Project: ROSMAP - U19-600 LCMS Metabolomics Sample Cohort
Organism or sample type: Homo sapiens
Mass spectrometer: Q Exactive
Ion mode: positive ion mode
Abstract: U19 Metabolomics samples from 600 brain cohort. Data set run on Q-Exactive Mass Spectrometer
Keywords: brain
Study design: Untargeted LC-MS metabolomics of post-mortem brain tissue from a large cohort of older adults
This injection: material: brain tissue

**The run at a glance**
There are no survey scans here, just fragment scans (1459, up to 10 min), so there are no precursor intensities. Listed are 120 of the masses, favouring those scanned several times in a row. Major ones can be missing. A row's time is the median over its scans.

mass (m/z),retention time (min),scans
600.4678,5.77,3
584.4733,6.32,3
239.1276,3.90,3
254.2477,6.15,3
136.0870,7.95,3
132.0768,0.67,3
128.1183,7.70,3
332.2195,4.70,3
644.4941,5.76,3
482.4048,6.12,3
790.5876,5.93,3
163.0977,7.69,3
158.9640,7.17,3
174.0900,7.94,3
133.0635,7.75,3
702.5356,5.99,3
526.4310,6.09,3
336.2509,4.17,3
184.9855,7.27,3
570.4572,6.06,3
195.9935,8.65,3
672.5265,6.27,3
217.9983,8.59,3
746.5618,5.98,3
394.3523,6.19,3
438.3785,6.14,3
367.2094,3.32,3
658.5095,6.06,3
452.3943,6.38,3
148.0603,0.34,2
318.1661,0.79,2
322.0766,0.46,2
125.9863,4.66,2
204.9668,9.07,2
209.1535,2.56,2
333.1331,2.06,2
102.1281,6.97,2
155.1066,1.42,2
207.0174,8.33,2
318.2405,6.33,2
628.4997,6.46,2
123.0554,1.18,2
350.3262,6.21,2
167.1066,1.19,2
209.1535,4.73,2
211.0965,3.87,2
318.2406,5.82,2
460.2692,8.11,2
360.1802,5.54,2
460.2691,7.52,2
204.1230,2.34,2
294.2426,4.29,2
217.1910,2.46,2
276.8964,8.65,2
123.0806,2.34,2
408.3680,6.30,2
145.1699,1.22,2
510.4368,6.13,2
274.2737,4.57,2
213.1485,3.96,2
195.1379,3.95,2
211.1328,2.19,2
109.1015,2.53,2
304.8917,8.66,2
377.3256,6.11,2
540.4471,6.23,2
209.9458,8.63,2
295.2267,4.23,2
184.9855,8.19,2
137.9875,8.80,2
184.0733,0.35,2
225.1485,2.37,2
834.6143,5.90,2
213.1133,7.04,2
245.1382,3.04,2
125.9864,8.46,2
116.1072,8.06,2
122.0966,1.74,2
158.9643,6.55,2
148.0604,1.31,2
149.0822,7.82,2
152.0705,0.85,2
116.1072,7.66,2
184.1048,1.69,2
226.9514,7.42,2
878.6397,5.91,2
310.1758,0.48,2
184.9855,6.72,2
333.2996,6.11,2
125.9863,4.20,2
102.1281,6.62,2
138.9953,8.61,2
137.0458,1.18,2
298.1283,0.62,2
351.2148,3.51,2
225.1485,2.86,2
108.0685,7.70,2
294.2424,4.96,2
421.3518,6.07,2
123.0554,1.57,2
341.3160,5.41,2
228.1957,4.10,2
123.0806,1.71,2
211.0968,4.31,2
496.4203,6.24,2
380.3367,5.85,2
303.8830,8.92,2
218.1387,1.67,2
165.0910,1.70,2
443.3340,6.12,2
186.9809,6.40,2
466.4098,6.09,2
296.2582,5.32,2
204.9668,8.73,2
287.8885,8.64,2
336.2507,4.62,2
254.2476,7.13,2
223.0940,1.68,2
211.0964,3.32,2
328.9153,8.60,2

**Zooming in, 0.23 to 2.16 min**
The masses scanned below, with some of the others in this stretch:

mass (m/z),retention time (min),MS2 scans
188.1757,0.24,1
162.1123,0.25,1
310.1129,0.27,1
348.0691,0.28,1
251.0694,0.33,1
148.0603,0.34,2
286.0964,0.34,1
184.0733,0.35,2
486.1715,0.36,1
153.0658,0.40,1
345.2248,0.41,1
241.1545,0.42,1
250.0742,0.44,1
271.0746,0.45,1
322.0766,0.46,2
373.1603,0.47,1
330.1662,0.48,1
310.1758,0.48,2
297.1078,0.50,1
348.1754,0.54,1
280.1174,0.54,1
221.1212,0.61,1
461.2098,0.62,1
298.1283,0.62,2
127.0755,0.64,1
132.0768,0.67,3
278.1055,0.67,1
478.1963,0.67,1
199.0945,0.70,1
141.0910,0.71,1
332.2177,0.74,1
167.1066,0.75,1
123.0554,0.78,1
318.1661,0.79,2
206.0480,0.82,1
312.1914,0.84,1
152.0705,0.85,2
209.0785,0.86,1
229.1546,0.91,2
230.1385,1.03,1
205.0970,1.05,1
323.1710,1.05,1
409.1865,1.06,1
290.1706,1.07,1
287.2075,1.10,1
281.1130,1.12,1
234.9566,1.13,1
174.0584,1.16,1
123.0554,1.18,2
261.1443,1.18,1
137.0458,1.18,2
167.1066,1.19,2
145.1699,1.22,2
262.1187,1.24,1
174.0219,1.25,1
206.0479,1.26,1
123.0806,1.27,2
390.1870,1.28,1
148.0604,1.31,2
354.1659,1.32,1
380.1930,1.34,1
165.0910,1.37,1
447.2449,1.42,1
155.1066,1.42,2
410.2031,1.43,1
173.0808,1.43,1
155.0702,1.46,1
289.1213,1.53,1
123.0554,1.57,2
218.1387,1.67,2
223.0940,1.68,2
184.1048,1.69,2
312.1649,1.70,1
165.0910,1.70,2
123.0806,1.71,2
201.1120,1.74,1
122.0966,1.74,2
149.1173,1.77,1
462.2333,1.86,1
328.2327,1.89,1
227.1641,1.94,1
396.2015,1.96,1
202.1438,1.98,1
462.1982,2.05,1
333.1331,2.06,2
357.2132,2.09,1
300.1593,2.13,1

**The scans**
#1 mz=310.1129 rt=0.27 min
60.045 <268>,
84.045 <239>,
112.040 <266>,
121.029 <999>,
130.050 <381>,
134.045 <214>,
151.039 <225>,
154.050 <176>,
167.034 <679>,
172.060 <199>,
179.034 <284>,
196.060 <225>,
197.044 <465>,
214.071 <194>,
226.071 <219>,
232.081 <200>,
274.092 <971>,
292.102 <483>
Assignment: Neutral losses: H2O to 292.102, 2 H2O to 274.092, C6H12O6 to 130.050. Tentatively N-acetylneuraminate, CC(=O)NC1C(O)CC(O)(C(=O)O)OC1C(O)C(O)CO (C11H19NO9, [M+H]+). Class: Organooxygen compounds.
Candidates for C11H19NO9 [M+H]+, with the chance of each: 0.62 N-acetylneuraminate, CC(=O)NC1C(O)CC(O)(C(=O)O)OC1C(O)C(O)CO; 0.08 Aceneuramic acid, CC(=O)NC(C(O)CC(=O)C(=O)O)C(O)C(O)C(O)CO; 0.04 CC(=O)NC(C(O)C(O)CO)C1OC(O)(C(=O)O)CC1O; 0.03 CC(=O)NC1C(O)CC2(OC1C(O)C(O)CO)OC2(O)O; 0.23 other

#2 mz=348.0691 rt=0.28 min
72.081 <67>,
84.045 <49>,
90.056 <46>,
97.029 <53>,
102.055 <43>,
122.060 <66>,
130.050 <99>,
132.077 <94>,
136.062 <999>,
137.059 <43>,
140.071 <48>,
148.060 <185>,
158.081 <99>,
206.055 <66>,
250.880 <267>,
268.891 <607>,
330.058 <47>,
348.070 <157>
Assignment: Comes out with scan 1, and the two masses fit one molecule, C11H19NO9, as [M+H]+ there and [M+K]+ here. Going by this scan only: Ion formula probably C10H15N5O7P+. A better scan would help confirm this.
Candidates for C10H14N5O7P [M+H]+, with the chance of each: 0.25 2'-Adenylic acid, Nc1ncnc2c1ncn2C1OC(CO)C(O)C1OP(=O)(O)O; 0.09 3'-AMP, Nc1ncnc2c1ncn2C1OC(CO)C(OP(=O)(O)O)C1O; 0.66 other

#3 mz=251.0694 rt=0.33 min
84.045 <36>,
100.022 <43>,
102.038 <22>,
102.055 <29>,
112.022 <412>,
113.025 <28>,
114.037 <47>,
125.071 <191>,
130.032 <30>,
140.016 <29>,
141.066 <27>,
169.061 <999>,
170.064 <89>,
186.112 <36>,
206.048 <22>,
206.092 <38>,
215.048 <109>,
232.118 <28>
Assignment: Neutral losses: 2 H2O to 215.048. Ion C8H15N2O5S+, likely [M+H]+ of C8H14N2O5S; structure open. Class: Carboxylic acids and derivatives. A better scan would help confirm this.

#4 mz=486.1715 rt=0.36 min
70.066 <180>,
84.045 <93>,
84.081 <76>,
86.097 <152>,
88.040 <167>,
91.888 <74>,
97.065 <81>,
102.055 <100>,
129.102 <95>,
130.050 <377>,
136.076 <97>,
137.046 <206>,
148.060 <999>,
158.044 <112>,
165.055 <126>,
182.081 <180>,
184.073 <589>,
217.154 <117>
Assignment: Small ions: 148.060 C5H10NO4+, 137.046 C5H5N4O+, 130.050 C5H8NO3+, 88.040 C3H6NO2+, 86.097 C5H12N+.

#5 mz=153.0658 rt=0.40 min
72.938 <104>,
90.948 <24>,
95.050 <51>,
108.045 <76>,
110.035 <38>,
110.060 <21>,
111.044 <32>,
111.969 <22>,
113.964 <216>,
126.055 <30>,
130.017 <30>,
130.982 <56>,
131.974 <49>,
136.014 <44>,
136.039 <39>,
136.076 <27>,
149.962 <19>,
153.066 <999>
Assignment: Neutral losses: NH3 to 136.039, HCN to 126.055, CH3NO to 108.045. Ion C7H9N2O2+, likely [M+H]+ of C7H8N2O2; structure open.

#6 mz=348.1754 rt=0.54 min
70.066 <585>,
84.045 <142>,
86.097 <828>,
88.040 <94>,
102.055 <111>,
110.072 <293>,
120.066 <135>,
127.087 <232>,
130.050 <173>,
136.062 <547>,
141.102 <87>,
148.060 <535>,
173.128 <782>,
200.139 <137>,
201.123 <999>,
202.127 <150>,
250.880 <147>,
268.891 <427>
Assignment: [M+H]+ of C14H25N3O7; a weak lead is Ser-Glu-Ile, CCC(C)C(NC(=O)C(CCC(=O)O)NC(=O)C(N)CO)C(=O)O or something close to it. A better scan would help confirm this.
Candidates for C14H25N3O7 [M+H]+, with the chance of each: 0.12 Ser-Glu-Ile, CCC(C)C(NC(=O)C(CCC(=O)O)NC(=O)C(N)CO)C(=O)O; 0.88 other

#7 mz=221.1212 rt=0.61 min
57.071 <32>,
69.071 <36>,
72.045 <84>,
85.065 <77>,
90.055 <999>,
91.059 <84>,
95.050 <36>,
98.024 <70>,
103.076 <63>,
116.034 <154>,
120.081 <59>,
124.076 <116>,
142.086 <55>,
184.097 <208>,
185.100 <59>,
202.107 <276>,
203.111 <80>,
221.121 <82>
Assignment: Likely pantothenic acid, CC(C)(CO)C(O)C(=O)NCCC(=O)O (C9H17NO5, [M+H]+). What was isolated is the M+1 isotope of that ion.

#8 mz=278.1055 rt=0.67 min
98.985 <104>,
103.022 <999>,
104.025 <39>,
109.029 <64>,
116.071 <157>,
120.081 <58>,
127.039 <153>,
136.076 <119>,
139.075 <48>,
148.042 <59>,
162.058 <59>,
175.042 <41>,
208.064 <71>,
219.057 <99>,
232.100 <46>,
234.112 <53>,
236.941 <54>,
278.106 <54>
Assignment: Tentative formulas, best first: C11H20NO5S+ 0.60. The first would be C11H19NO5S as [M+H]+. Assuming C11H20NO5S+: fragments: 136.076 C8H10NO+, 127.039 C6H7O3+, 116.071 C5H10NO2+, 103.022 C4H7OS+.

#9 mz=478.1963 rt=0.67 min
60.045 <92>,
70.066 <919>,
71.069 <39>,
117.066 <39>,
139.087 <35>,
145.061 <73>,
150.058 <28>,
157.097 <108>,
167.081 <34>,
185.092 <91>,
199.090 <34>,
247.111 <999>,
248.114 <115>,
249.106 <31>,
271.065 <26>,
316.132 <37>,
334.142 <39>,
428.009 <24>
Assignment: Small ions: 157.097 C7H13N2O2+, 145.061 C5H9N2O3+.

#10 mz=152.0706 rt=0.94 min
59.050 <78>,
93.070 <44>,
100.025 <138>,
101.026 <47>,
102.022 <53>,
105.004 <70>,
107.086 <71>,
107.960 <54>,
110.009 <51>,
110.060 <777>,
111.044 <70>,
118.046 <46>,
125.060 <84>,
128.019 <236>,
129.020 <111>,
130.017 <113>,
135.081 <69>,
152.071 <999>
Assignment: Neutral losses: HCN to 125.060, C2H2O to 110.060. Likely Acetaminophen, CC(=O)Nc1ccc(O)cc1 (C8H9NO2, [M+H]+). Class: Phenols.
Candidates for C8H9NO2 [M+H]+, with the chance of each: 0.90 Acetaminophen, CC(=O)Nc1ccc(O)cc1; 0.10 other

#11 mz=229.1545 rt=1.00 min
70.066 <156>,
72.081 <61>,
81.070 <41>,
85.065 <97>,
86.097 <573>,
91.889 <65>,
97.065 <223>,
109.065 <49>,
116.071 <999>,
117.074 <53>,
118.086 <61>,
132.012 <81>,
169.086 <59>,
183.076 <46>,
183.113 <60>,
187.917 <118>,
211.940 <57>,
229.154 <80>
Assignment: Fragments: 116.071 C5H10NO2+, 86.097 C5H12N+. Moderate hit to H-Ile-Pro-OH, CCC(C)C(N)C(=O)N1CCCC1C(=O)O; C11H20N2O3 as [M+H]+. The formula is firmer than the structure. Ambiguous: Leucylproline (CC(C)CC(N)C(=O)N1CCCC1C(=O)O) fits too.

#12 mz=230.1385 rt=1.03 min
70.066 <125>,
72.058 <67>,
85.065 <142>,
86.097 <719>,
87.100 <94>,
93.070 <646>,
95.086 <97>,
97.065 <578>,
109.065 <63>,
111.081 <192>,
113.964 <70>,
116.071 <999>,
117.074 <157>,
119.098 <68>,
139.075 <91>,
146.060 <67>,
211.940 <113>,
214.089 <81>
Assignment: Assigned product ions: 116.071 C5H10NO2+, 97.065 C6H9O+, 93.070 C7H9+, 86.097 C5H12N+. The ion is C11H20NO4+. Class: Carboxylic acids and derivatives.

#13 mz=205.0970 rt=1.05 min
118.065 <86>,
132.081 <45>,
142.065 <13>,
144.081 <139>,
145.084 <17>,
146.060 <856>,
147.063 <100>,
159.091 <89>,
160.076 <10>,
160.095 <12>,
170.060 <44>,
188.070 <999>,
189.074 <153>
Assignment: Fragments: 188.070 C11H10NO2+, 146.060 C9H8NO+. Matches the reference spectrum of Tryptophan. Formula C11H12N2O2, ion [M+H]+, structure NC(Cc1c[nH]c2ccccc12)C(=O)O. Ambiguous: O=C(O)CNCc1c[nH]c2ccccc12 fits too. Class: Organoheterocyclic compounds / Indoles and derivatives.

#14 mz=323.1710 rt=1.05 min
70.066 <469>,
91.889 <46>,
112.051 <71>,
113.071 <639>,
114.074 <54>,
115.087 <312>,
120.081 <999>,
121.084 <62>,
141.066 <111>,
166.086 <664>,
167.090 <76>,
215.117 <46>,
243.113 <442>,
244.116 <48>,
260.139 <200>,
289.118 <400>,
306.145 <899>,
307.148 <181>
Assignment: Ion C15H23N4O4+, likely [M+H]+ of C15H22N4O4; structure open. Class: Carboxylic acids and derivatives.
Candidates for C15H22N4O4 [M+H]+, with the chance of each: 0.21 NC(=O)NCCCC(N)C(=O)NC(Cc1ccccc1)C(=O)O (in silico); 0.79 other

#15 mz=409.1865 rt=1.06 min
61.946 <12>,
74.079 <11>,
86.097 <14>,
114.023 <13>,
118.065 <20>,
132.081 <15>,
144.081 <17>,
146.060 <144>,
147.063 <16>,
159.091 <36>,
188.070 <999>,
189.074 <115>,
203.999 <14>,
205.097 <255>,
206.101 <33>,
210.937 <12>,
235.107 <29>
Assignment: Comes out with scan 13, and the two masses fit one molecule, C11H12N2O2, as [M+H]+ there and [2M+H]+ here. That would make the ion C22H25N4O4+.

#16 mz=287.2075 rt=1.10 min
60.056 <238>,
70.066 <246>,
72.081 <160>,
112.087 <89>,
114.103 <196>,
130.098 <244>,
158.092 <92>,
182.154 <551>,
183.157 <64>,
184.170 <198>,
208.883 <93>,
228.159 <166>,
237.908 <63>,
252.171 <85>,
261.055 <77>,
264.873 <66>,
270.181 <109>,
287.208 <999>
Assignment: Ion C13H27N4O3+, likely [M+H]+ of C13H26N4O3; structure open.

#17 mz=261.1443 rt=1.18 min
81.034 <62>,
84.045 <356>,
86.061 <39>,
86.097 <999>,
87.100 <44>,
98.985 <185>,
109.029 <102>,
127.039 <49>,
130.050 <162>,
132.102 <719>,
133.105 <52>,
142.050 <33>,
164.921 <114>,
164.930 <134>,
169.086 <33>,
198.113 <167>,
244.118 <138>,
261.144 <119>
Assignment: C11H20N2O5, [M+H]+: gamma-Glutamylleucine or an isomer (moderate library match). CC(C)CC(N=C(O)CCC(N)C(=O)O)C(=O)O

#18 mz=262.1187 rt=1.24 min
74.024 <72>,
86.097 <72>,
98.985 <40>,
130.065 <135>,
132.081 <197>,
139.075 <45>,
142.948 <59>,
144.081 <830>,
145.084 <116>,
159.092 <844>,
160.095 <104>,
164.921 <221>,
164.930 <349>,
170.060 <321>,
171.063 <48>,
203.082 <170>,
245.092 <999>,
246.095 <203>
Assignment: Neutral losses: H3N (ammonia) to 245.092. Characteristic ions: 159.092 tryptophan immonium. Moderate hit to Trp-gly, NC(Cc1c[nH]c2ccccc12)C(=O)NCC(=O)O; C13H15N3O3 as [M+H]+. The formula is firmer than the structure. (Carboxylic acids and derivatives)

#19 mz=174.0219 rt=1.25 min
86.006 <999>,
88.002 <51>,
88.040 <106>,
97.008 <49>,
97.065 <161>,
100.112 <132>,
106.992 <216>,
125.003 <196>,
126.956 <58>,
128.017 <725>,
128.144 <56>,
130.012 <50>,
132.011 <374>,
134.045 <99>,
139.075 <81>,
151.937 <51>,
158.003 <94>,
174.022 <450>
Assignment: Fragments: 132.011 C4H6NO2S+, 128.017 C5H6NOS+, 88.040 C3H6NO2+, 88.002 C2H2NO3+, 86.006 C3H4NS+. The ion is C6H8NO3S+.
Candidates for C6H7NO3S [M+H]+, with the chance of each: 0.15 CC(=O)C1=NC(C(=O)O)CS1 (in silico); 0.07 7-oxo-4-thia-1-azabicyclo[3.2.0]heptane-2-carboxylic acid, O=C(O)C1CSC2CC(=O)N21; 0.78 other

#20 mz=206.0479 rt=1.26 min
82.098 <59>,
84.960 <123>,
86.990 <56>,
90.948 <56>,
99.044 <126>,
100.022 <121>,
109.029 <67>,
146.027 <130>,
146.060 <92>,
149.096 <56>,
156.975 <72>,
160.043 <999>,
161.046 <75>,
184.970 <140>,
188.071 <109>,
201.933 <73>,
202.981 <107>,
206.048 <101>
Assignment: Ion C7H12NO4S+, likely [M+H]+ of C7H11NO4S; structure open.

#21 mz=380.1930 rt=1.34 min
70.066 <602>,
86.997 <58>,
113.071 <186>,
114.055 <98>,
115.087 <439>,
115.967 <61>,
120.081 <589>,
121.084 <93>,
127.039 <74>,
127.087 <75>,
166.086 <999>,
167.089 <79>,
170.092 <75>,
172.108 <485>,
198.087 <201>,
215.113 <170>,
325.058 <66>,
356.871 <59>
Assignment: Fragment formulas: 166.086 C9H12NO2+, 70.066 C4H8N+. Ion C17H26N5O5+, likely [M+H]+ of C17H25N5O5; structure open. Class: Carboxylic acids and derivatives.
Candidates for C17H25N5O5 [M+H]+, with the chance of each: 0.08 NCC(=O)NC(CCCNC(N)=O)C(=O)NC(Cc1ccccc1)C(=O)O (in silico); 0.04 NC(=O)NCCCC(N)C(=O)NCC(=O)NC(Cc1ccccc1)C(=O)O (in silico); 0.88 other

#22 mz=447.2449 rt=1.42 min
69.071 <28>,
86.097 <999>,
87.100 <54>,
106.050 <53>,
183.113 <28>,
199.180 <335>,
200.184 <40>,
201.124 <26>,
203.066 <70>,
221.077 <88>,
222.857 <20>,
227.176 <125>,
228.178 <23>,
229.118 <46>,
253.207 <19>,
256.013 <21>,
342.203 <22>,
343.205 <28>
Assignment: Ion C19H35N4O8+, likely [M+H]+ of C19H34N4O8; structure open.

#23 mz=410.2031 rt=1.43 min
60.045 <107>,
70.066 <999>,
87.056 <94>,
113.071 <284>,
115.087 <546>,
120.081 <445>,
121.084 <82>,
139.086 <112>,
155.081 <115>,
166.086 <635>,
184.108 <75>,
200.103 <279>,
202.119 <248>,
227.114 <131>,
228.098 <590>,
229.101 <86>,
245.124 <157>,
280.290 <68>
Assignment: Fragment formulas: 228.098 C9H14N3O4+, 166.086 C9H12NO2+, 70.066 C4H8N+. Ion C18H28N5O6+, likely [M+H]+ of C18H27N5O6; structure open. Class: Polypeptides.
Candidates for C18H27N5O6 [M+H]+, with the chance of each: 0.17 NC(=O)NCCCC(NC(=O)C(N)CO)C(=O)NC(Cc1ccccc1)C(=O)O (in silico); 0.83 other

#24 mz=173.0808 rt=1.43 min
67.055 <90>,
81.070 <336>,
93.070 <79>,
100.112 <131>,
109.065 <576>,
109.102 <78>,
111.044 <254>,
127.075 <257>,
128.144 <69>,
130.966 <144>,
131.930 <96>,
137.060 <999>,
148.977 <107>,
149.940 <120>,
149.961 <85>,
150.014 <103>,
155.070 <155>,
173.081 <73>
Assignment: The ion is C8H13O4+.

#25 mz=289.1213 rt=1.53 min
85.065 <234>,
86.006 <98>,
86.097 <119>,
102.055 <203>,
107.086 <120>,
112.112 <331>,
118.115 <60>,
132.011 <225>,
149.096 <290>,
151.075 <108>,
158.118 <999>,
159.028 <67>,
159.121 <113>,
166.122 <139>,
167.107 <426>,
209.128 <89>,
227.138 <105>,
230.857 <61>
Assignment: Small ions: 158.118 C8H16NO2+, 149.096 C10H13O+, 112.112 C7H14N+, 102.055 C4H8NO2+, 85.065 C5H9O+. Tentative formulas, best first: C12H21N2O4S+ 0.62. The first would be C12H20N2O4S as [M+H]+.

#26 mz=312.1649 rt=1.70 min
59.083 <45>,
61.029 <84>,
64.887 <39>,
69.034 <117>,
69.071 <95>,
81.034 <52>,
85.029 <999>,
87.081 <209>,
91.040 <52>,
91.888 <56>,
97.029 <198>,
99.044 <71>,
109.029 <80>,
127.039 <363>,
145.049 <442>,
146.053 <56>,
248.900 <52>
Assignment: Ion C12H26NO8+, likely [M+NH4]+ of C12H22O8; structure open.

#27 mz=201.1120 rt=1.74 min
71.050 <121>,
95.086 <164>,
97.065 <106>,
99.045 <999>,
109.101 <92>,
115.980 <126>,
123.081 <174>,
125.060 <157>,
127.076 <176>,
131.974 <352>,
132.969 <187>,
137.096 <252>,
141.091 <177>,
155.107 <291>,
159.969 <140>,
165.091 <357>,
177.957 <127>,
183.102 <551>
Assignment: Fragment formulas: 183.102 C10H15O3+, 165.091 C10H13O2+, 99.045 C5H7O2+. The ion is C10H17O4+.

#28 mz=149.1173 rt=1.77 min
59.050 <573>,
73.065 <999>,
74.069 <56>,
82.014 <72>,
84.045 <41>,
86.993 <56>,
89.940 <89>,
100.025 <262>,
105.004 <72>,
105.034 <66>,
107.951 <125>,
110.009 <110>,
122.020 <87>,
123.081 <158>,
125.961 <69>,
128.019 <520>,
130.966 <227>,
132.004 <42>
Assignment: Ion C7H17O3+, likely [M+H]+ of C7H16O3; structure open. Class: Organooxygen compounds.

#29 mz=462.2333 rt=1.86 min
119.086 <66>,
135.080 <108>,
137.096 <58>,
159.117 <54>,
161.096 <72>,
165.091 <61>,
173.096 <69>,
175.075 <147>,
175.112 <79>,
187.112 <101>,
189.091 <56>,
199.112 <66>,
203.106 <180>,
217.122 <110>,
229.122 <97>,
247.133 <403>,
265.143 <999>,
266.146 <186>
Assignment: Ion C21H36NO10+, likely [M+NH4]+ of C21H32O10; structure open.
Candidates for C21H32O10 [M+NH4]+, with the chance of each: 0.27 dihydrophaseic acid 4-O-glucoside, CC(C=CC1(O)C2(C)COC1(C)CC(OC1OC(CO)C(O)C(O)C1O)C2)=CC(=O)O; 0.05 CC1C2(OC3OC(CO)C(O)C(O)C3O)CC34CC(=O)OC3(CC(O)C4C)C1(C)CO2; 0.68 other

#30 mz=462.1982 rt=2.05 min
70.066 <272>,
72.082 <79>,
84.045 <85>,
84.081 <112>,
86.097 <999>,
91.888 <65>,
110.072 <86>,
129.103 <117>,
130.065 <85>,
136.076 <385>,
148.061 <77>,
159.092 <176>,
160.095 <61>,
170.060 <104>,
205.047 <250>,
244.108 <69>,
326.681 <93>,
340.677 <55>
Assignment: Small ions: 159.092 C10H11N2+, 136.076 C8H10NO+, 129.103 C6H13N2O+, 110.072 C5H8N3+, 86.097 C5H12N+. Commonly read as 159.092 (tryptophan immonium), 136.076 (tyrosine immonium), 86.097 (leucine or isoleucine immonium), though other structures fit. Tentative formulas, best first: C21H28N5O7+ 0.15.

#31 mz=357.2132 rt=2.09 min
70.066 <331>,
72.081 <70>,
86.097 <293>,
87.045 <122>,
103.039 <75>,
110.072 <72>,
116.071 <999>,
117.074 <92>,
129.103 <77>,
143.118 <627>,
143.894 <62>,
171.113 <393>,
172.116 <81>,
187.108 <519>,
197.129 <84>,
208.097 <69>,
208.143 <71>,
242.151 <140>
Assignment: Ion C16H29N4O5+, likely [M+H]+ of C16H28N4O5; structure open. Class: Polypeptides.

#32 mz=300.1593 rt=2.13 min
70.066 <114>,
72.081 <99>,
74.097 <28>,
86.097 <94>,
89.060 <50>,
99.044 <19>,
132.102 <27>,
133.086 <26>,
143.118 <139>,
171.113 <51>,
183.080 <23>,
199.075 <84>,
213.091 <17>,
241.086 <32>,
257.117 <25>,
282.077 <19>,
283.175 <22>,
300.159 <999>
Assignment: Neutral losses: C3H9N to 241.086. Ion formula probably C18H22NO3+. This spectrum alone may not be enough to confirm it.

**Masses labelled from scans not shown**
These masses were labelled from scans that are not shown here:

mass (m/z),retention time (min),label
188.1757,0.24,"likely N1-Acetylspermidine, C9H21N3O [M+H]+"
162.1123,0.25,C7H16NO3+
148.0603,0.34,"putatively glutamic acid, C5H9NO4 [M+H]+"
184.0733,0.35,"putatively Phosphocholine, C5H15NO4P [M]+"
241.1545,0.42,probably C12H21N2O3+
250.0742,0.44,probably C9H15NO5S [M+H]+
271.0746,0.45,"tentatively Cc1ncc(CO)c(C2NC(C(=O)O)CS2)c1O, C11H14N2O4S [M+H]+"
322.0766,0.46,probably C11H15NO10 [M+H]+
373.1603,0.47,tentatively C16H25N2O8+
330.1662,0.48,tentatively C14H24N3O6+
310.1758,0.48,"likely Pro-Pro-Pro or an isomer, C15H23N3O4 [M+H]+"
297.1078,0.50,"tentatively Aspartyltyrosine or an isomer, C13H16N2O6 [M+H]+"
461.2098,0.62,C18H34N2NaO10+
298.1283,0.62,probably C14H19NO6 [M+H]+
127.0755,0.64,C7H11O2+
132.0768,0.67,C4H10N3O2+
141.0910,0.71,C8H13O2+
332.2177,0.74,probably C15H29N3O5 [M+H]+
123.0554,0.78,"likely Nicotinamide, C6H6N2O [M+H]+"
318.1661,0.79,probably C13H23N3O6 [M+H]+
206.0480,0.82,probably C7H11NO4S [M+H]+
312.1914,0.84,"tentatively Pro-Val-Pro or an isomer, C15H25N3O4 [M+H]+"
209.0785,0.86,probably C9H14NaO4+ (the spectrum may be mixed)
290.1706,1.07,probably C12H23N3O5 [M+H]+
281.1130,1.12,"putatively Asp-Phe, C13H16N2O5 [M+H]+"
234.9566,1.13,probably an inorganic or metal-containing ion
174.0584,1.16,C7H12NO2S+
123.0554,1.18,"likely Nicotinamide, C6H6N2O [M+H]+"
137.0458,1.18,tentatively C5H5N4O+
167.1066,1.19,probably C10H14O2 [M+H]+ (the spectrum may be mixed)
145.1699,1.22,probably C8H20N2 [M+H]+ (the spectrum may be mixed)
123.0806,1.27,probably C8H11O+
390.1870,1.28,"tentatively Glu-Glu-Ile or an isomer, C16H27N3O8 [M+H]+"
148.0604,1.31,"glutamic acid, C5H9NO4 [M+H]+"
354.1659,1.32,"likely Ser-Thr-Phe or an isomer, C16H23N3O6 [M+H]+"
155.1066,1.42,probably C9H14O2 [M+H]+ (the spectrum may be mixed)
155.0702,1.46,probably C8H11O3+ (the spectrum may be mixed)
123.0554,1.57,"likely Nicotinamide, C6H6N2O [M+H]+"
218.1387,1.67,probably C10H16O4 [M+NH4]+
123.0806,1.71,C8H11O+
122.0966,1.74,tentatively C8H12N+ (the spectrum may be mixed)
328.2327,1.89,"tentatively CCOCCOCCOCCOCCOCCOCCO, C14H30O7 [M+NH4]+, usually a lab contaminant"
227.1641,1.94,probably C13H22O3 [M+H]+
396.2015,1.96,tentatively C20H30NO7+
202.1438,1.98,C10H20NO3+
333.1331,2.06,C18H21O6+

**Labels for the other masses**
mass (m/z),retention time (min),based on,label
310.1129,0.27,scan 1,"tentatively N-acetylneuraminate, C11H19NO9 [M+H]+"
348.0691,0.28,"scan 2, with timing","tentatively C10H15N5O7P+, though it may just be [M+K]+ of the molecule that gives 310.1129 (tentatively N-acetylneuraminate)"
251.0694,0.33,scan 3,probably C8H14N2O5S [M+H]+
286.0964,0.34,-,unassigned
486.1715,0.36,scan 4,unassigned
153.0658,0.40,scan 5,probably C7H8N2O2 [M+H]+
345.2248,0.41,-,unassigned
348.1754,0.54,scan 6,"tentatively Ser-Glu-Ile or an isomer, C14H25N3O7 [M+H]+"
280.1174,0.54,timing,probably [M+H-H2O]+ of the molecule that gives 298.1283 (C14H19NO6)
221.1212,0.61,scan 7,perhaps an isotope peak of C9H18NO5+
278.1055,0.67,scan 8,unassigned
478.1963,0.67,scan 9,unassigned
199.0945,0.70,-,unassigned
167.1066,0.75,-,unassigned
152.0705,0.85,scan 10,"likely Acetaminophen, C8H9NO2 [M+H]+"
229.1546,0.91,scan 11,"tentatively H-Ile-Pro-OH or an isomer, C11H20N2O3 [M+H]+"
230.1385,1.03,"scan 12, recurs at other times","C11H20NO4+ (perhaps background, or a peak's tail)"
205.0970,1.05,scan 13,"putatively Tryptophan or an isomer, C11H12N2O2 [M+H]+"
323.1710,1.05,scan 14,probably C15H22N4O4 [M+H]+
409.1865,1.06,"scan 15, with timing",probably [2M+H]+ of the molecule that gives 205.0970 (putatively Tryptophan or an isomer)
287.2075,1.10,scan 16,probably C13H26N4O3 [M+H]+
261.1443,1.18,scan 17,"tentatively gamma-Glutamylleucine or an isomer, C11H20N2O5 [M+H]+"
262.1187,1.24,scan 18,"tentatively Trp-gly or an isomer, C13H15N3O3 [M+H]+"
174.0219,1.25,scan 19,C6H8NO3S+
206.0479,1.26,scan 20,probably C7H11NO4S [M+H]+
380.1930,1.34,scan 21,probably C17H25N5O5 [M+H]+
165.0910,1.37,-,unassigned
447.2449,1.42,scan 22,probably C19H34N4O8 [M+H]+
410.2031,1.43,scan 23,probably C18H27N5O6 [M+H]+
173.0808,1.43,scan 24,C8H13O4+
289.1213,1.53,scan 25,unassigned
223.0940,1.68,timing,probably [M+Na]+ of the molecule that gives 218.1387 (C10H16O4)
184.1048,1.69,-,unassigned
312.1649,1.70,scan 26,probably C12H22O8 [M+NH4]+
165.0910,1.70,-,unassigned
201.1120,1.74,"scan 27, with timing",probably [M+H]+ of the molecule that gives 218.1387 (C10H16O4)
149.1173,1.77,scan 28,probably C7H16O3 [M+H]+
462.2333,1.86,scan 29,probably C21H32O10 [M+NH4]+
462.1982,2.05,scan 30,unassigned
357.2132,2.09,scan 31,probably C16H28N4O5 [M+H]+
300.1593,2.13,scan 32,tentatively C18H22NO3+

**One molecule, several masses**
- At 0.62 min, 2 masses probably come from one molecule, C14H19NO6: 298.1283 [M+H]+ and 280.1174 [M+H-H2O]+.
- At 1.05 min, 2 masses probably come from one molecule, putatively Tryptophan or an isomer (C11H12N2O2): 205.0970 [M+H]+ and 409.1865 [2M+H]+.
- At 1.67 min, 3 masses probably come from one molecule, C10H16O4: 218.1387 [M+NH4]+, 201.1120 [M+H]+ and 223.0940 [M+Na]+.